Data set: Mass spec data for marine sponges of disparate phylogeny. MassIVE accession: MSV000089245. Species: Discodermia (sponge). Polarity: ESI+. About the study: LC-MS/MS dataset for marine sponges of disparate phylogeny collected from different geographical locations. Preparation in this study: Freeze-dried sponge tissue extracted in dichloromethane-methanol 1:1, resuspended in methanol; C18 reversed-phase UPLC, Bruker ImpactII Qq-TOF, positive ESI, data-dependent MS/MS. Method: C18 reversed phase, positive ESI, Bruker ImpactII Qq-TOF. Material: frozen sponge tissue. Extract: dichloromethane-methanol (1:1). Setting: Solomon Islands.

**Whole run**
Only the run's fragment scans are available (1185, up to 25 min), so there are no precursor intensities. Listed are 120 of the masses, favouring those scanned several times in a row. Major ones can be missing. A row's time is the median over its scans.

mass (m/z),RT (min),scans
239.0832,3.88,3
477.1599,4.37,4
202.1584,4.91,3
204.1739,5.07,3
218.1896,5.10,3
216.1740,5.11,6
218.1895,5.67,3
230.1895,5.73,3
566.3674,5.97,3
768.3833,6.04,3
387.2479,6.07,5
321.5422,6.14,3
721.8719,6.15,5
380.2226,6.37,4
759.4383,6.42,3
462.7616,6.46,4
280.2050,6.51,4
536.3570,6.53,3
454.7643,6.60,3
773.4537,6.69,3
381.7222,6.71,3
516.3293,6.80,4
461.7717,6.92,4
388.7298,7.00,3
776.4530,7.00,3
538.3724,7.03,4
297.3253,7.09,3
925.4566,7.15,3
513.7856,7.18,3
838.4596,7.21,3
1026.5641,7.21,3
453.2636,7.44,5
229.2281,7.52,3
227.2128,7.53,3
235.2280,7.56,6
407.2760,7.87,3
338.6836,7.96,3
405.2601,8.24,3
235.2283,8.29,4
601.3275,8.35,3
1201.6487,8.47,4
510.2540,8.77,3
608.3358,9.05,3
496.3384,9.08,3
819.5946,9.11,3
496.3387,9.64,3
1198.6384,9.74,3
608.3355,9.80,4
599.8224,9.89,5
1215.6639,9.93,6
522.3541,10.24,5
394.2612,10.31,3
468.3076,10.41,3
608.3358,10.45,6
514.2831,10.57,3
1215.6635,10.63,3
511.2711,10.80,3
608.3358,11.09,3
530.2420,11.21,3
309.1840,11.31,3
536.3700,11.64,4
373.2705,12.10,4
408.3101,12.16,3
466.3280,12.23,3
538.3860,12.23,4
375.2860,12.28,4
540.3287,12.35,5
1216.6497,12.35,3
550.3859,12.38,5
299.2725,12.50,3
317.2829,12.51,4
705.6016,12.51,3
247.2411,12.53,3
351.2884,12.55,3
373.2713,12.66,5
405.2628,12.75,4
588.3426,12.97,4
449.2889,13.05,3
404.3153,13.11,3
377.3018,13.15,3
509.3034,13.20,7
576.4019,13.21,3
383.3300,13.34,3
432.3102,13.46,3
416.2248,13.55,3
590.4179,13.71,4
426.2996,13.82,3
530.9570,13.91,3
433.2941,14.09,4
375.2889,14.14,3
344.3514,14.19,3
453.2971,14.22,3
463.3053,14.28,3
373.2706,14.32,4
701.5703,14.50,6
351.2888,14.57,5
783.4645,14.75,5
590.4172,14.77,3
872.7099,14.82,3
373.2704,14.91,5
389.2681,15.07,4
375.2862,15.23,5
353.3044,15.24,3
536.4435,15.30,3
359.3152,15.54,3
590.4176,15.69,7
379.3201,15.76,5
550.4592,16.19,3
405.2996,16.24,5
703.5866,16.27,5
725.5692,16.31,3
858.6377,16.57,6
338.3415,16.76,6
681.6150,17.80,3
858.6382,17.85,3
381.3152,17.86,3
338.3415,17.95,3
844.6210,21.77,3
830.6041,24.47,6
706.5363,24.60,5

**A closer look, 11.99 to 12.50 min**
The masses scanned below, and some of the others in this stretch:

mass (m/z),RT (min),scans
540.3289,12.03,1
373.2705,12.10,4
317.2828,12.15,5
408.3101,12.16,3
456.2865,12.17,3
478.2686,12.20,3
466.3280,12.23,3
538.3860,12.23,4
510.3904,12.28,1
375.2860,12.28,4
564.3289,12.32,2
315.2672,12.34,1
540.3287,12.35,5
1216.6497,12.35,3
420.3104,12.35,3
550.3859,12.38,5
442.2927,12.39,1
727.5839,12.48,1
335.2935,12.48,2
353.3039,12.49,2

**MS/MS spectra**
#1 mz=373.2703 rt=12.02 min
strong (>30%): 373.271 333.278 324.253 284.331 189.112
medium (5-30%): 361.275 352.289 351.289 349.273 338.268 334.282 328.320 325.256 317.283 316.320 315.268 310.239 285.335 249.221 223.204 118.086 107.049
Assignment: Ion formula probably C22H38NaO3+. Another ion of the same compound would help confirm this. Some main peaks are unassigned, so the spectrum may be mixed.

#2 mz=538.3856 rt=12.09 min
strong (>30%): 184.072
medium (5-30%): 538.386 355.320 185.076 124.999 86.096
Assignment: lysophosphatidylcholine; LPC 19:0; C27H56NO7P; [M+H]+.
Peak formulas, by exact mass:
- 86.096 C5H12N+
- 124.999 C2H6O4P+
- 184.072 C5H15NO4P+
- 355.320 C22H43O3+
- 538.386 C27H57NO7P+ precursor

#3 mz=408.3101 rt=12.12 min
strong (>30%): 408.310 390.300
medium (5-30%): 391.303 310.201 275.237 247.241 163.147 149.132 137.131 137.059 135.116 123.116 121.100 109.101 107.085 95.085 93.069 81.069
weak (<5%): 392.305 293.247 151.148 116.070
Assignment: Ion C24H42NO4+, likely [M+H]+ of C24H41NO4; structure open. Estimated probability 0.84.
Peak formulas, by exact mass:
- 81.069 C6H9+
- 93.069 C7H9+
- 95.085 C7H11+
- 107.085 C8H11+
- 109.101 C8H13+
- 116.070 C5H10NO2+
- 121.100 C9H13+
- 123.116 C9H15+
- 135.116 C10H15+
- 137.059 C8H9O2+
- 137.131 C10H17+
- 149.132 C11H17+
- 163.147 C12H19+
- 247.241 C18H31+
- 275.237 C19H31O+
- 293.247 C19H33O2+
- 310.201 C17H28NO4+ (C7H14 lost)
- 390.300 C24H40NO3+ (H2O lost)
- 408.310 C24H42NO4+ precursor

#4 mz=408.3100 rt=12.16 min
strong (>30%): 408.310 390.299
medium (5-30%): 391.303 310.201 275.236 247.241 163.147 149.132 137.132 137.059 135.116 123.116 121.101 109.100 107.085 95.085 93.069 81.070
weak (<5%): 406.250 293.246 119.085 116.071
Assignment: Ion C24H42NO4+, likely [M+H]+ of C24H41NO4; structure open. Estimated probability 0.84.
Peak formulas, by exact mass:
- 81.070 C6H9+
- 93.069 C7H9+
- 95.085 C7H11+
- 107.085 C8H11+
- 109.100 C8H13+
- 116.071 C5H10NO2+
- 119.085 C9H11+
- 121.101 C9H13+
- 123.116 C9H15+
- 135.116 C10H15+
- 137.059 C8H9O2+
- 137.132 C10H17+
- 149.132 C11H17+
- 163.147 C12H19+
- 247.241 C18H31+
- 275.236 C19H31O+
- 293.246 C19H33O2+
- 310.201 C17H28NO4+ (C7H14 lost)
- 390.299 C24H40NO3+ (H2O lost)
- 408.310 C24H42NO4+ precursor

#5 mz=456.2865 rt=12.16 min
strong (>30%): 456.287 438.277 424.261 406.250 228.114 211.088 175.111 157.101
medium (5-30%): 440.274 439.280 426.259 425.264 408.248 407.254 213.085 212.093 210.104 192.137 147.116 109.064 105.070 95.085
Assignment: Ion formula probably C25H43ClNO4+. Estimated probability 0.54.
Peak formulas, by exact mass:
- 95.085 C7H11+
- 105.070 C8H9+
- 109.064 C7H9O+
- 147.116 C11H15+
- 157.101 C12H13+
- 175.111 C12H15O+
- 192.137 C12H18NO+
- 210.104 C12H17ClN+
- 211.088 C12H16ClO+
- 228.114 C12H19ClNO+
- 406.250 C24H37ClNO2+
- 424.261 C24H39ClNO3+ (CH4O lost)
- 438.277 C25H41ClNO3+ (H2O lost)
- 456.287 C25H43ClNO4+ precursor

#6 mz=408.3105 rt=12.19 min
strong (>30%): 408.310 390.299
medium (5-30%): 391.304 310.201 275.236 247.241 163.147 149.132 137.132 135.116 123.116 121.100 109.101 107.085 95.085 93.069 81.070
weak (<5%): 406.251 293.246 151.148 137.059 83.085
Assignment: Ion C24H42NO4+, likely [M+H]+ of C24H41NO4; structure open. Estimated probability 0.84.
Peak formulas, by exact mass:
- 81.070 C6H9+
- 83.085 C6H11+
- 93.069 C7H9+
- 95.085 C7H11+
- 107.085 C8H11+
- 109.101 C8H13+
- 121.100 C9H13+
- 123.116 C9H15+
- 135.116 C10H15+
- 137.132 C10H17+
- 149.132 C11H17+
- 151.148 C11H19+
- 163.147 C12H19+
- 247.241 C18H31+
- 275.236 C19H31O+
- 293.246 C19H33O2+
- 310.201 C17H28NO4+ (C7H14 lost)
- 390.299 C24H40NO3+ (H2O lost)
- 408.310 C24H42NO4+ precursor

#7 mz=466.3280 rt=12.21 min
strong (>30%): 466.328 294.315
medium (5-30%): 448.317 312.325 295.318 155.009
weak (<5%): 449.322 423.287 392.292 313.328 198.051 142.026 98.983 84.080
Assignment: Ion C23H49NO6P+, likely [M+H]+ of C23H48NO6P; structure open. Estimated probability 0.97. Class: Glycerophospholipids.
Candidates for C23H48NO6P [M+H]+, with the chance of each:
- CCCCCCCCC=CCCCCCCCCNCCOP(=O)(O)OCC(O)CO (in silico), p=0.09
- not listed, p=0.91
Peak formulas, by exact mass:
- 84.080 C5H10N+
- 98.983 H4O4P+
- 142.026 C2H9NO4P+
- 155.009 C3H8O5P+
- 198.051 C5H13NO5P+
- 294.315 C20H40N+
- 312.325 C20H42NO+
- 423.287 C21H44O6P+ (C2H5N lost)
- 448.317 C23H47NO5P+ (H2O lost)
- 466.328 C23H49NO6P+ precursor

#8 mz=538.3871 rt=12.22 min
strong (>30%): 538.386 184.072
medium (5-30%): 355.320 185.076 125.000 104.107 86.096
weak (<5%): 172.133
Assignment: Fragments are those of a lysophosphatidylcholine. Mass fits LPC 19:0, C27H56NO7P, as [M+H]+. The spectrum gives chain length, not branching or attachment site.
Peak formulas, by exact mass:
- 86.096 C5H12N+
- 104.107 C5H14NO+
- 125.000 C2H6O4P+
- 184.072 C5H15NO4P+
- 355.320 C22H43O3+
- 538.386 C27H57NO7P+ precursor

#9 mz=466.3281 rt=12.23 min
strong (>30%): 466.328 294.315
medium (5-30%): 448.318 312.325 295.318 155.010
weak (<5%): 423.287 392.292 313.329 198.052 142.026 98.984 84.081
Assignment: Ion C23H49NO6P+, likely [M+H]+ of C23H48NO6P; structure open. Estimated probability 0.97. Class: Glycerophospholipids.
Candidates for C23H48NO6P [M+H]+, with the chance of each:
- CCCCCCCCC=CCCCCCCCCNCCOP(=O)(O)OCC(O)CO (in silico), p=0.09
- not listed, p=0.91
Peak formulas, by exact mass:
- 84.081 C5H10N+
- 98.984 H4O4P+
- 155.010 C3H8O5P+
- 294.315 C20H40N+
- 312.325 C20H42NO+
- 423.287 C21H44O6P+ (C2H5N lost)
- 448.318 C23H47NO5P+ (H2O lost)
- 466.328 C23H49NO6P+ precursor

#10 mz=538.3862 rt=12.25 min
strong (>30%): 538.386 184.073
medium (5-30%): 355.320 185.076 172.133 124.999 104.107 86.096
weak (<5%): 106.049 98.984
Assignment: lysophosphatidylcholine; LPC 19:0; C27H56NO7P; [M+H]+.
Peak formulas, by exact mass:
- 86.096 C5H12N+
- 104.107 C5H14NO+
- 124.999 C2H6O4P+
- 172.133 C9H18NO2+
- 184.073 C5H15NO4P+
- 355.320 C22H43O3+
- 538.386 C27H57NO7P+ precursor

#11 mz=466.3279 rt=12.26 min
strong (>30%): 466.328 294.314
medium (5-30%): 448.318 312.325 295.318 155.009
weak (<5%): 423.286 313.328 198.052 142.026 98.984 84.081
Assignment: Ion C23H49NO6P+, likely [M+H]+ of C23H48NO6P; structure open. Estimated probability 0.97. Class: Glycerophospholipids.
Candidates for C23H48NO6P [M+H]+, with the chance of each:
- CCCCCCCCC=CCCCCCCCCNCCOP(=O)(O)OCC(O)CO (in silico), p=0.09
- not listed, p=0.91
Peak formulas, by exact mass:
- 84.081 C5H10N+
- 98.984 H4O4P+
- 155.009 C3H8O5P+
- 294.314 C20H40N+
- 312.325 C20H42NO+
- 423.286 C21H44O6P+ (C2H5N lost)
- 448.318 C23H47NO5P+ (H2O lost)
- 466.328 C23H49NO6P+ precursor

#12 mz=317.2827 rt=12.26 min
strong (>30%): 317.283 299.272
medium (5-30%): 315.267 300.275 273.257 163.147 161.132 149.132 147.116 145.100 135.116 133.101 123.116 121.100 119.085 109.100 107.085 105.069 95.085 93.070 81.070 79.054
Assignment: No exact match. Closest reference: FA 20:3 ([M+H-H2O]+ 289.2526), shifted by +28.0313 (+C2H4). Ion formula C22H37O+. Most simply C2H4 more (chain two carbons longer, or two methyls), position undetermined. The link is tentative.
Peak formulas, by exact mass:
- 79.054 C6H7+
- 81.070 C6H9+
- 93.070 C7H9+
- 95.085 C7H11+
- 105.069 C8H9+
- 107.085 C8H11+
- 109.100 C8H13+
- 119.085 C9H11+
- 121.100 C9H13+
- 123.116 C9H15+
- 133.101 C10H13+
- 135.116 C10H15+
- 145.100 C11H13+
- 147.116 C11H15+
- 149.132 C11H17+
- 161.132 C12H17+
- 163.147 C12H19+
- 273.257 C20H33+ (C2H4O lost)
- 299.272 C22H35+ (H2O lost)
- 317.283 C22H37O+ precursor

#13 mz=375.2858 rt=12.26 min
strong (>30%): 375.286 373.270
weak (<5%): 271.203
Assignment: Ion formula probably C22H40NaO3+. This scan alone may not settle the call.

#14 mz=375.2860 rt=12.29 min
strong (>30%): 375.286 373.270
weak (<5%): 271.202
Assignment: Ion formula probably C22H40NaO3+.

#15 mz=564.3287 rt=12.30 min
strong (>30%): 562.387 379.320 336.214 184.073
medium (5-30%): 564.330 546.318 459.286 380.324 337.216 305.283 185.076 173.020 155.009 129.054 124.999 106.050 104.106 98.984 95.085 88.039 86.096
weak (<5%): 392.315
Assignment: Tentatively the lipid LPS 21:2 (C27H50NO9P, [M+H]+). Estimated probability 0.93.
Peak formulas, by exact mass:
- 86.096 C5H12N+
- 88.039 C3H6NO2+
- 95.085 C7H11+
- 98.984 H4O4P+
- 104.106 C5H14NO+
- 106.050 C3H8NO3+
- 124.999 C2H6O4P+
- 129.054 C6H9O3+
- 155.009 C3H8O5P+
- 173.020 C3H10O6P+
- 184.073 C5H15NO4P+
- 305.283 C21H37O+
- 379.320 C24H43O3+
- 392.315 C24H42NO3+
- 459.286 C24H44O6P+
- 546.318 C27H49NO8P+ (H2O lost)
- 564.330 C27H51NO9P+ precursor

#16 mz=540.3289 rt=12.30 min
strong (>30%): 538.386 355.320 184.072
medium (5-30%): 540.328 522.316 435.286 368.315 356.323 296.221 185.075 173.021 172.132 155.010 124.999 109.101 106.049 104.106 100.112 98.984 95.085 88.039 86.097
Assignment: Tentatively the lipid LPS 19:0 (C25H50NO9P, [M+H]+). Estimated probability 0.66.
Peak formulas, by exact mass:
- 86.097 C5H12N+
- 88.039 C3H6NO2+
- 95.085 C7H11+
- 98.984 H4O4P+
- 100.112 C6H14N+
- 104.106 C5H14NO+
- 106.049 C3H8NO3+
- 109.101 C8H13+
- 124.999 C2H6O4P+
- 155.010 C3H8O5P+
- 172.132 C9H18NO2+
- 173.021 C3H10O6P+
- 184.072 C5H15NO4P+
- 296.221 C17H30NO3+
- 355.320 C22H43O3+
- 368.315 C22H42NO3+
- 435.286 C22H44O6P+
- 522.316 C25H49NO8P+ (H2O lost)
- 540.328 C25H51NO9P+ precursor

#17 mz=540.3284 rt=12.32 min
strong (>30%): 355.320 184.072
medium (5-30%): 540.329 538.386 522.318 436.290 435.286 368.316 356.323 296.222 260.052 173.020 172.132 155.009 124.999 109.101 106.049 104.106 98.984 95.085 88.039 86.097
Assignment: Tentatively the lipid LPS 19:0 (C25H50NO9P, [M+H]+). Estimated probability 0.66.
Peak formulas, by exact mass:
- 86.097 C5H12N+
- 88.039 C3H6NO2+
- 95.085 C7H11+
- 98.984 H4O4P+
- 104.106 C5H14NO+
- 106.049 C3H8NO3+
- 109.101 C8H13+
- 124.999 C2H6O4P+
- 155.009 C3H8O5P+
- 172.132 C9H18NO2+
- 173.020 C3H10O6P+
- 184.072 C5H15NO4P+
- 260.052 C6H15NO8P+
- 355.320 C22H43O3+
- 368.316 C22H42NO3+
- 435.286 C22H44O6P+
- 522.318 C25H49NO8P+ (H2O lost)
- 540.329 C25H51NO9P+ precursor

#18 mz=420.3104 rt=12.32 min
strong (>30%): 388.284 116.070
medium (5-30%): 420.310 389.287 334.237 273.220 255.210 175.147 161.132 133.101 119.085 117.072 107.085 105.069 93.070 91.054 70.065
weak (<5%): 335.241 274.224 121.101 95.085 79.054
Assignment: Ion C25H42NO4+, likely [M+H]+ of C25H41NO4; structure open. Estimated probability 0.92.
Peak formulas, by exact mass:
- 70.065 C4H8N+
- 79.054 C6H7+
- 91.054 C7H7+
- 93.070 C7H9+
- 95.085 C7H11+
- 105.069 C8H9+
- 107.085 C8H11+
- 116.070 C5H10NO2+
- 119.085 C9H11+
- 121.101 C9H13+
- 133.101 C10H13+
- 161.132 C12H17+
- 175.147 C13H19+
- 255.210 C19H27+
- 273.220 C19H29O+
- 334.237 C20H32NO3+ (C5H10O lost)
- 388.284 C24H38NO3+ (CH4O lost)
- 420.310 C25H42NO4+ precursor

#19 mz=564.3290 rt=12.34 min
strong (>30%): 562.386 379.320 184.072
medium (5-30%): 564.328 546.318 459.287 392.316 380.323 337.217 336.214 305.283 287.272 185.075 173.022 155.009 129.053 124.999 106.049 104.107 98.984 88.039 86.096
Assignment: Tentatively the lipid LPS 21:2 (C27H50NO9P, [M+H]+). Estimated probability 0.93.
Peak formulas, by exact mass:
- 86.096 C5H12N+
- 88.039 C3H6NO2+
- 98.984 H4O4P+
- 104.107 C5H14NO+
- 106.049 C3H8NO3+
- 124.999 C2H6O4P+
- 129.053 C6H9O3+
- 155.009 C3H8O5P+
- 184.072 C5H15NO4P+
- 287.272 C21H35+
- 305.283 C21H37O+
- 379.320 C24H43O3+
- 392.316 C24H42NO3+
- 546.318 C27H49NO8P+ (H2O lost)
- 564.328 C27H51NO9P+ precursor

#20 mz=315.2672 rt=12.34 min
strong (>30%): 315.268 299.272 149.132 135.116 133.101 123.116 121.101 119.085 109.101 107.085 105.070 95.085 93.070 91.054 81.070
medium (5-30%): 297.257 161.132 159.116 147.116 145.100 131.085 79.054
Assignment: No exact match. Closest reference: FA 20:3 ([M+H-H2O]+ 289.2526), shifted by +26.0157 (+C2H2). Ion formula C22H35O+. Reads as C2H2 more (two carbons and a double bond). Treat the relationship as a lead only.
Peak formulas, by exact mass:
- 79.054 C6H7+
- 81.070 C6H9+
- 91.054 C7H7+
- 93.070 C7H9+
- 95.085 C7H11+
- 105.070 C8H9+
- 107.085 C8H11+
- 109.101 C8H13+
- 119.085 C9H11+
- 121.101 C9H13+
- 123.116 C9H15+
- 131.085 C10H11+
- 133.101 C10H13+
- 135.116 C10H15+
- 145.100 C11H13+
- 147.116 C11H15+
- 149.132 C11H17+
- 159.116 C12H15+
- 161.132 C12H17+
- 297.257 C22H33+ (H2O lost)
- 315.268 C22H35O+ precursor

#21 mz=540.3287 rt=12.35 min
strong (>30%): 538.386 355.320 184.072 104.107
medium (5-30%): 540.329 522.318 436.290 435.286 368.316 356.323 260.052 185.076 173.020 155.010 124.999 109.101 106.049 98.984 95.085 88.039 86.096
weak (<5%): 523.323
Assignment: Tentatively the lipid LPS 19:0 (C25H50NO9P, [M+H]+). Estimated probability 0.67.
Peak formulas, by exact mass:
- 86.096 C5H12N+
- 88.039 C3H6NO2+
- 95.085 C7H11+
- 98.984 H4O4P+
- 104.107 C5H14NO+
- 106.049 C3H8NO3+
- 109.101 C8H13+
- 124.999 C2H6O4P+
- 155.010 C3H8O5P+
- 173.020 C3H10O6P+
- 184.072 C5H15NO4P+
- 260.052 C6H15NO8P+
- 355.320 C22H43O3+
- 368.316 C22H42NO3+
- 435.286 C22H44O6P+
- 522.318 C25H49NO8P+ (H2O lost)
- 540.329 C25H51NO9P+ precursor

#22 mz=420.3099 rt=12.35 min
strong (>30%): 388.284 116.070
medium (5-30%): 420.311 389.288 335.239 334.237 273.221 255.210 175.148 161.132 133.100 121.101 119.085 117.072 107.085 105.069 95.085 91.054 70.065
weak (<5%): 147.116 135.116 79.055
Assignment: Ion C25H42NO4+, likely [M+H]+ of C25H41NO4; structure open. Estimated probability 0.92.
Peak formulas, by exact mass:
- 70.065 C4H8N+
- 79.055 C6H7+
- 91.054 C7H7+
- 95.085 C7H11+
- 105.069 C8H9+
- 107.085 C8H11+
- 116.070 C5H10NO2+
- 119.085 C9H11+
- 121.101 C9H13+
- 133.100 C10H13+
- 135.116 C10H15+
- 147.116 C11H15+
- 161.132 C12H17+
- 175.148 C13H19+
- 255.210 C19H27+
- 273.221 C19H29O+
- 334.237 C20H32NO3+ (C5H10O lost)
- 388.284 C24H38NO3+ (CH4O lost)
- 420.311 C25H42NO4+ precursor

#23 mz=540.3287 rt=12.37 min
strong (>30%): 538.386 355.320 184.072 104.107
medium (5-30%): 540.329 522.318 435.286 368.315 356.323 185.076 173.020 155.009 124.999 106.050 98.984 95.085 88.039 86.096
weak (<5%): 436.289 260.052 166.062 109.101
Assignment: Tentatively the lipid LPS 19:0 (C25H50NO9P, [M+H]+). Estimated probability 0.67.
Peak formulas, by exact mass:
- 86.096 C5H12N+
- 88.039 C3H6NO2+
- 95.085 C7H11+
- 98.984 H4O4P+
- 104.107 C5H14NO+
- 106.050 C3H8NO3+
- 109.101 C8H13+
- 124.999 C2H6O4P+
- 155.009 C3H8O5P+
- 173.020 C3H10O6P+
- 184.072 C5H15NO4P+
- 355.320 C22H43O3+
- 368.315 C22H42NO3+
- 435.286 C22H44O6P+
- 522.318 C25H49NO8P+ (H2O lost)
- 540.329 C25H51NO9P+ precursor

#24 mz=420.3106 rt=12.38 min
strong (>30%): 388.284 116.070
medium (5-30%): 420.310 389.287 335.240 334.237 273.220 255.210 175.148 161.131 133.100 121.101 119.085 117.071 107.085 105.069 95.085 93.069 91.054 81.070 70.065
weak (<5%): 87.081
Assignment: Ion C25H42NO4+, likely [M+H]+ of C25H41NO4; structure open. Estimated probability 0.92.
Peak formulas, by exact mass:
- 70.065 C4H8N+
- 81.070 C6H9+
- 87.081 C5H11O+
- 91.054 C7H7+
- 93.069 C7H9+
- 95.085 C7H11+
- 105.069 C8H9+
- 107.085 C8H11+
- 116.070 C5H10NO2+
- 119.085 C9H11+
- 121.101 C9H13+
- 133.100 C10H13+
- 161.131 C12H17+
- 175.148 C13H19+
- 255.210 C19H27+
- 273.220 C19H29O+
- 334.237 C20H32NO3+ (C5H10O lost)
- 388.284 C24H38NO3+ (CH4O lost)
- 420.310 C25H42NO4+ precursor

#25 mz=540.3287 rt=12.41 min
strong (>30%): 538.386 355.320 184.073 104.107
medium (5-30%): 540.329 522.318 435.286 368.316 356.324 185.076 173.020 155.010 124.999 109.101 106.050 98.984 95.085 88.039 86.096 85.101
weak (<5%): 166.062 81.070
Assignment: Tentatively the lipid LPS 19:0 (C25H50NO9P, [M+H]+). Estimated probability 0.66.
Peak formulas, by exact mass:
- 81.070 C6H9+
- 85.101 C6H13+
- 86.096 C5H12N+
- 88.039 C3H6NO2+
- 95.085 C7H11+
- 98.984 H4O4P+
- 104.107 C5H14NO+
- 106.050 C3H8NO3+
- 109.101 C8H13+
- 124.999 C2H6O4P+
- 155.010 C3H8O5P+
- 166.062 C5H13NO3P+
- 173.020 C3H10O6P+
- 184.073 C5H15NO4P+
- 355.320 C22H43O3+
- 368.316 C22H42NO3+
- 435.286 C22H44O6P+
- 522.318 C25H49NO8P+ (H2O lost)
- 540.329 C25H51NO9P+ precursor

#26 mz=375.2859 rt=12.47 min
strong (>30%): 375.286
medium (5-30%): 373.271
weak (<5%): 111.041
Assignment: Ion formula probably C22H40NaO3+. This scan alone may not settle the call.

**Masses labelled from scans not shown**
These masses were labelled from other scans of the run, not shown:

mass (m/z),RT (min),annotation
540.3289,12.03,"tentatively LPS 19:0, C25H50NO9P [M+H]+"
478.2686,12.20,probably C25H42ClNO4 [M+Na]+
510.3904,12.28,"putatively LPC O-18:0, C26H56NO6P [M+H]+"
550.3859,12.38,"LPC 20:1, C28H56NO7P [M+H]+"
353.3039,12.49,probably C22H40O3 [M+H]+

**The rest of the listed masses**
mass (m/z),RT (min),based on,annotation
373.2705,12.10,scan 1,tentatively C22H38NaO3+ (the spectrum may be mixed)
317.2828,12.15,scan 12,C22H37O+
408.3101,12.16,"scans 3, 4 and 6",probably C24H41NO4 [M+H]+
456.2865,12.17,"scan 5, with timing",probably [M+H]+ of the molecule that gives 478.2686 (C25H42ClNO4)
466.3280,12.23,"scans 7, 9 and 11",probably C23H48NO6P [M+H]+
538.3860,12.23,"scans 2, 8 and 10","LPC 19:0, C27H56NO7P [M+H]+"
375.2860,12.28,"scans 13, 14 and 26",tentatively C22H40NaO3+
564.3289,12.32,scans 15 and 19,"tentatively LPS 21:2, C27H50NO9P [M+H]+"
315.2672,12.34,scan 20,C22H35O+
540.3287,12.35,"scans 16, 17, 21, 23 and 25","tentatively LPS 19:0, C25H50NO9P [M+H]+"
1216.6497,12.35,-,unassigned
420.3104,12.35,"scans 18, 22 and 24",probably C25H41NO4 [M+H]+
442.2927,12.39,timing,probably [M+Na]+ of the molecule that gives 420.3104 (C25H41NO4)
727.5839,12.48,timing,probably [2M+Na]+ of the molecule that gives 353.3039 (C22H40O3)
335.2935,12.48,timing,probably [M+H-H2O]+ of the molecule that gives 353.3039 (C22H40O3)

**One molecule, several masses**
- At 12.20 min, 2 masses probably come from one molecule, C25H42ClNO4: 478.2686 [M+Na]+ and 456.2865 [M+H]+.
- At 12.35 min, 2 masses probably come from one molecule, C25H41NO4: 420.3104 [M+H]+ and 442.2927 [M+Na]+.
- At 12.49 min, 3 masses probably come from one molecule, C22H40O3: 353.3039 [M+H]+, 335.2935 [M+H-H2O]+ and 727.5839 [2M+Na]+.